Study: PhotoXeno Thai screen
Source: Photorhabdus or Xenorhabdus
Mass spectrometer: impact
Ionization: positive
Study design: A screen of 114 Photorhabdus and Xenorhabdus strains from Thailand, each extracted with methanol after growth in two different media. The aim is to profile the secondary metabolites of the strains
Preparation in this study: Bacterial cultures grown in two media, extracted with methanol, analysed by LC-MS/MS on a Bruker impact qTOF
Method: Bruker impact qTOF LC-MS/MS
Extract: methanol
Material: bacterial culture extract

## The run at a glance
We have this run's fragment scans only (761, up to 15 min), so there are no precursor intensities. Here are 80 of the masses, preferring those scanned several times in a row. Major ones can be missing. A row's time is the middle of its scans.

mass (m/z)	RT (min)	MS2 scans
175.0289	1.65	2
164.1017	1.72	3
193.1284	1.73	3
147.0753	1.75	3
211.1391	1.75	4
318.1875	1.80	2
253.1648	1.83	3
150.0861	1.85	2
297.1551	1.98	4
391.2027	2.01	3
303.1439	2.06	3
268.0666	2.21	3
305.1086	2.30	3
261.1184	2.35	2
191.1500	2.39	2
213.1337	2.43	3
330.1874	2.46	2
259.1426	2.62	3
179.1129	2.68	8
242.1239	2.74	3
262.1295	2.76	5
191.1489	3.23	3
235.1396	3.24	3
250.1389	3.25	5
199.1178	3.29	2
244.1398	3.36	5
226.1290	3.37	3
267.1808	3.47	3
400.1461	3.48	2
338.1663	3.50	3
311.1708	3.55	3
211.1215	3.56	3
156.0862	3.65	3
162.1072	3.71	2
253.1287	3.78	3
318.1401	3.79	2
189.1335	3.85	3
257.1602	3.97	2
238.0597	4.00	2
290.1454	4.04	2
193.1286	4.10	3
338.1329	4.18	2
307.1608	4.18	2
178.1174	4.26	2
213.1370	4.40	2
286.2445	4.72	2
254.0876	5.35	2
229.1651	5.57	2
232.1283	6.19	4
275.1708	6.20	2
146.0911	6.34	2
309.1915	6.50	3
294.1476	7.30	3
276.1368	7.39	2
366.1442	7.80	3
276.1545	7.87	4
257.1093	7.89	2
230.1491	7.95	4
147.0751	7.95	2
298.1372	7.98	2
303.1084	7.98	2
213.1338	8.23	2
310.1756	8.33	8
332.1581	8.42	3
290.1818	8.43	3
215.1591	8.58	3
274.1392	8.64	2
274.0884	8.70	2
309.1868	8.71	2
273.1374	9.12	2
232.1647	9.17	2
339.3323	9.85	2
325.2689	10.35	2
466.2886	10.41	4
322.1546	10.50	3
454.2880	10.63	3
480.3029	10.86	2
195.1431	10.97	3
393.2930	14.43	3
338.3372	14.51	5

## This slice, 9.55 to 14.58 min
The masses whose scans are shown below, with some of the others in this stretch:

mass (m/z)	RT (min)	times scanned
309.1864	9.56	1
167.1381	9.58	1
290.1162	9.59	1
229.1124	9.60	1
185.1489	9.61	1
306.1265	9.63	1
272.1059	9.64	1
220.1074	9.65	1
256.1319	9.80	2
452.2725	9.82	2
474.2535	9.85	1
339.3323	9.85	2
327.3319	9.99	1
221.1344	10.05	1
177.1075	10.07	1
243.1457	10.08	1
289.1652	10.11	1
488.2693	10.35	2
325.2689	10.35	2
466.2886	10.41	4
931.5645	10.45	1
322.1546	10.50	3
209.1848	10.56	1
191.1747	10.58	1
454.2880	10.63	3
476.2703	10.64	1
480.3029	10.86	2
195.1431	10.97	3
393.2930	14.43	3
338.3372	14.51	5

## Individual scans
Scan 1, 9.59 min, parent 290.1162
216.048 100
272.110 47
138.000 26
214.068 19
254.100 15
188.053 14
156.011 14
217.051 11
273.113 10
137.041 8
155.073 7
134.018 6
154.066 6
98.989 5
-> Formula candidates: C16H20NO2S+, score 0.30.

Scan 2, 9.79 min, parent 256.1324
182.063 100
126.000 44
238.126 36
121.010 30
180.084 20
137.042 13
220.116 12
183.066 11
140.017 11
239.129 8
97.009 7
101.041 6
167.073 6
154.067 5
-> Formula candidates: C13H22NO2S+, score 0.41.

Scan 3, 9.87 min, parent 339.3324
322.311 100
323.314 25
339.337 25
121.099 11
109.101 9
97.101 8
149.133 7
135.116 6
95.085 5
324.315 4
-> C21H43N2O+; most likely C21H42N2O as [M+H]+. No structure assigned. Confidence 0.87.
Annotated peaks: 95.085 = C7H11+; 97.101 = C7H13+; 109.101 = C8H13+; 121.099 = C9H13+; 135.116 = C10H15+; 149.133 = C11H17+; 322.311 = C21H40NO+; 339.337 = C21H43N2O+ precursor

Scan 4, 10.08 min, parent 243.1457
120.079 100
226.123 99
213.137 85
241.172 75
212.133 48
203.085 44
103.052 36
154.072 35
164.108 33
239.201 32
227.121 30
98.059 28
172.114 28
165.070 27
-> Formula candidates: C15H19N2O+, score 0.74. If right, neutral C15H18N2O, [M+H]+. If C15H19N2O+: assigned product ions: 226.123 C15H16NO+, 213.137 C14H17N2+, 165.070 C13H9+, 164.108 C10H14NO+, 120.079 C8H10N+, 103.052 C8H7+, 98.059 C5H8NO+. Precursor loses CH2O to 213.137.

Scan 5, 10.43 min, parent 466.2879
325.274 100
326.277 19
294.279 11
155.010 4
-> lysophosphatidylethanolamine; LPE 17:1; C22H44NO7P; [M+H]+. The chain is known only by its carbons and double bonds.
Annotated peaks: 294.279 = C19H36NO+; 325.274 = C20H37O3+

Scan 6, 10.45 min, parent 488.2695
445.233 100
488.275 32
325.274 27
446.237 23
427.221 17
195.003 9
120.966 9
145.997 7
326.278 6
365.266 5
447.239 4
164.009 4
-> Elutes with scan 5, and together they fit one molecule, C22H44NO7P, as [M+H]+ there and [M+Na]+ here. Tentatively the lipid LPE 17:1 (C22H44NO7P, [M+Na]+). Confidence 0.50.
Annotated peaks: 120.966 = C2H2O4P+; 145.997 = C2H6NNaO3P+; 325.274 = C20H37O3+; 365.266 = C20H38NaO4+; 427.221 = C20H37NaO6P+; 445.233 = C20H39NaO7P+; 488.275 = C22H44NNaO7P+ precursor

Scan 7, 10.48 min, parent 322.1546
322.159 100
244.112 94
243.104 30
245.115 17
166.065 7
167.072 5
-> Formula candidates: C19H20N3O2+, score 0.34.

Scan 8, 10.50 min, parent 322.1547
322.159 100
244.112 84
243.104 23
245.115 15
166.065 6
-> Formula candidates: C19H20N3O2+, score 0.18; C16H24N3O2S+, score 0.11.

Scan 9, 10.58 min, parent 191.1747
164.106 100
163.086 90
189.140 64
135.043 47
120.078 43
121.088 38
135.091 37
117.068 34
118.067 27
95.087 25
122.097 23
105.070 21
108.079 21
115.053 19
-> Unknown.

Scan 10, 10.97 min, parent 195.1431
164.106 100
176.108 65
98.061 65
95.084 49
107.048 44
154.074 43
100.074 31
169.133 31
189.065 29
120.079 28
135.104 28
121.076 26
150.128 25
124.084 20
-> Not annotated.

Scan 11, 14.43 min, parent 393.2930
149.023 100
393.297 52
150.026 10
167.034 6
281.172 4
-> C22H42NaO4+; most likely C22H42O4 as [M+Na]+. No structure assigned.

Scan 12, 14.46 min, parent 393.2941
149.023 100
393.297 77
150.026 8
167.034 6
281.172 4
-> C22H42NaO4+; most likely C22H42O4 as [M+Na]+. No structure assigned.

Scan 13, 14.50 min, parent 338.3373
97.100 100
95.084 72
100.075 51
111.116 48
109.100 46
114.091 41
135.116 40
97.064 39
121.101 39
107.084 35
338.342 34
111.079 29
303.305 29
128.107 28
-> Tentatively the lipid FA 22:1 amide (C22H43NO, [M+H]+). Confidence 0.51.
Annotated peaks: 95.084 = C7H11+; 97.064 = C6H9O+; 97.100 = C7H13+; 100.075 = C5H10NO+; 107.084 = C8H11+; 109.100 = C8H13+; 111.079 = C7H11O+; 111.116 = C8H15+; 114.091 = C6H12NO+; 121.101 = C9H13+; 128.107 = C7H14NO+; 135.116 = C10H15+; 303.305 = C22H39+; 338.342 = C22H44NO+ precursor

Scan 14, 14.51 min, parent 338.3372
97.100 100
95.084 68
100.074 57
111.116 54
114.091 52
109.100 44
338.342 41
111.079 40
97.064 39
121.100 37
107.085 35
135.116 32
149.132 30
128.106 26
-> Tentatively the lipid FA 22:1 amide (C22H43NO, [M+H]+). Confidence 0.51.
Annotated peaks: 95.084 = C7H11+; 97.064 = C6H9O+; 97.100 = C7H13+; 100.074 = C5H10NO+; 107.085 = C8H11+; 109.100 = C8H13+; 111.079 = C7H11O+; 111.116 = C8H15+; 114.091 = C6H12NO+; 121.100 = C9H13+; 128.106 = C7H14NO+; 135.116 = C10H15+; 149.132 = C11H17+; 338.342 = C22H44NO+ precursor

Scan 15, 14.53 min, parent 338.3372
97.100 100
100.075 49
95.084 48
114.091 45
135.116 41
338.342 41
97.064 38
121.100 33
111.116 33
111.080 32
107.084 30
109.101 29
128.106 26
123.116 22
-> Tentatively the lipid FA 22:1 amide (C22H43NO, [M+H]+). Confidence 0.51.
Annotated peaks: 95.084 = C7H11+; 97.064 = C6H9O+; 97.100 = C7H13+; 100.075 = C5H10NO+; 107.084 = C8H11+; 109.101 = C8H13+; 111.080 = C7H11O+; 111.116 = C8H15+; 114.091 = C6H12NO+; 121.100 = C9H13+; 123.116 = C9H15+; 128.106 = C7H14NO+; 135.116 = C10H15+; 338.342 = C22H44NO+ precursor

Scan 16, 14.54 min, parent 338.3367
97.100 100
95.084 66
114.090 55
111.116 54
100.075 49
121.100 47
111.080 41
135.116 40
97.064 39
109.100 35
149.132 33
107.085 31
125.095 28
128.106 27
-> Tentatively the lipid FA 22:1 amide (C22H43NO, [M+H]+). Confidence 0.51.
Annotated peaks: 95.084 = C7H11+; 97.064 = C6H9O+; 97.100 = C7H13+; 100.075 = C5H10NO+; 107.085 = C8H11+; 109.100 = C8H13+; 111.080 = C7H11O+; 111.116 = C8H15+; 114.090 = C6H12NO+; 121.100 = C9H13+; 125.095 = C8H13O+; 128.106 = C7H14NO+; 135.116 = C10H15+; 149.132 = C11H17+

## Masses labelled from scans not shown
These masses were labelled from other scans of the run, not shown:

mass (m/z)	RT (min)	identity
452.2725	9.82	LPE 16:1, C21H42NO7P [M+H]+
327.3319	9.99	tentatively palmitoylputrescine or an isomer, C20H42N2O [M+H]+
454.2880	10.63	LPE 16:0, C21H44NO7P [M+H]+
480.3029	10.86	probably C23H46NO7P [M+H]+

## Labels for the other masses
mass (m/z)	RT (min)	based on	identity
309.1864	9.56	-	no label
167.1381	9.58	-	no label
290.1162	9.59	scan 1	no label
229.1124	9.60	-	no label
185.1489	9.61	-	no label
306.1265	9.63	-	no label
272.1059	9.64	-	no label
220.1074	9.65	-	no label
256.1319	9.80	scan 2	no label
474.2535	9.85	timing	probably [M+Na]+ of the molecule that gives 452.2725 (LPE 16:1)
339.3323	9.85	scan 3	probably C21H42N2O [M+H]+
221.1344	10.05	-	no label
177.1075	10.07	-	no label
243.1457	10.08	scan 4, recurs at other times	no label (perhaps background, or a peak's tail)
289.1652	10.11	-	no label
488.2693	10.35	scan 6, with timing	probably [M+Na]+ of the molecule that gives 466.2886 (LPE 17:1)
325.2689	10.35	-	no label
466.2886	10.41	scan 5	LPE 17:1, C22H44NO7P [M+H]+
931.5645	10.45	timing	probably [2M+H]+ of the molecule that gives 466.2886 (LPE 17:1)
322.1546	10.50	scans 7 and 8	no label
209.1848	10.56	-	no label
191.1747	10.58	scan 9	no label
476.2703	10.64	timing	probably [M+Na]+ of the molecule that gives 454.2880 (LPE 16:0)
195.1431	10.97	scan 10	no label
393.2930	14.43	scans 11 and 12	probably C22H42O4 [M+Na]+
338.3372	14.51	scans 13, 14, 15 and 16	tentatively FA 22:1 amide, C22H43NO [M+H]+, usually a lab contaminant

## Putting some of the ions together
- At 9.82 min, 2 masses probably come from one molecule, LPE 16:1 (C21H42NO7P): 452.2725 [M+H]+ and 474.2535 [M+Na]+.
- At 10.41 min, 3 masses probably come from one molecule, LPE 17:1 (C22H44NO7P): 466.2886 [M+H]+, 488.2693 [M+Na]+ and 931.5645 [2M+H]+.
- At 10.63 min, 2 masses probably come from one molecule, LPE 16:0 (C21H44NO7P): 454.2880 [M+H]+ and 476.2703 [M+Na]+.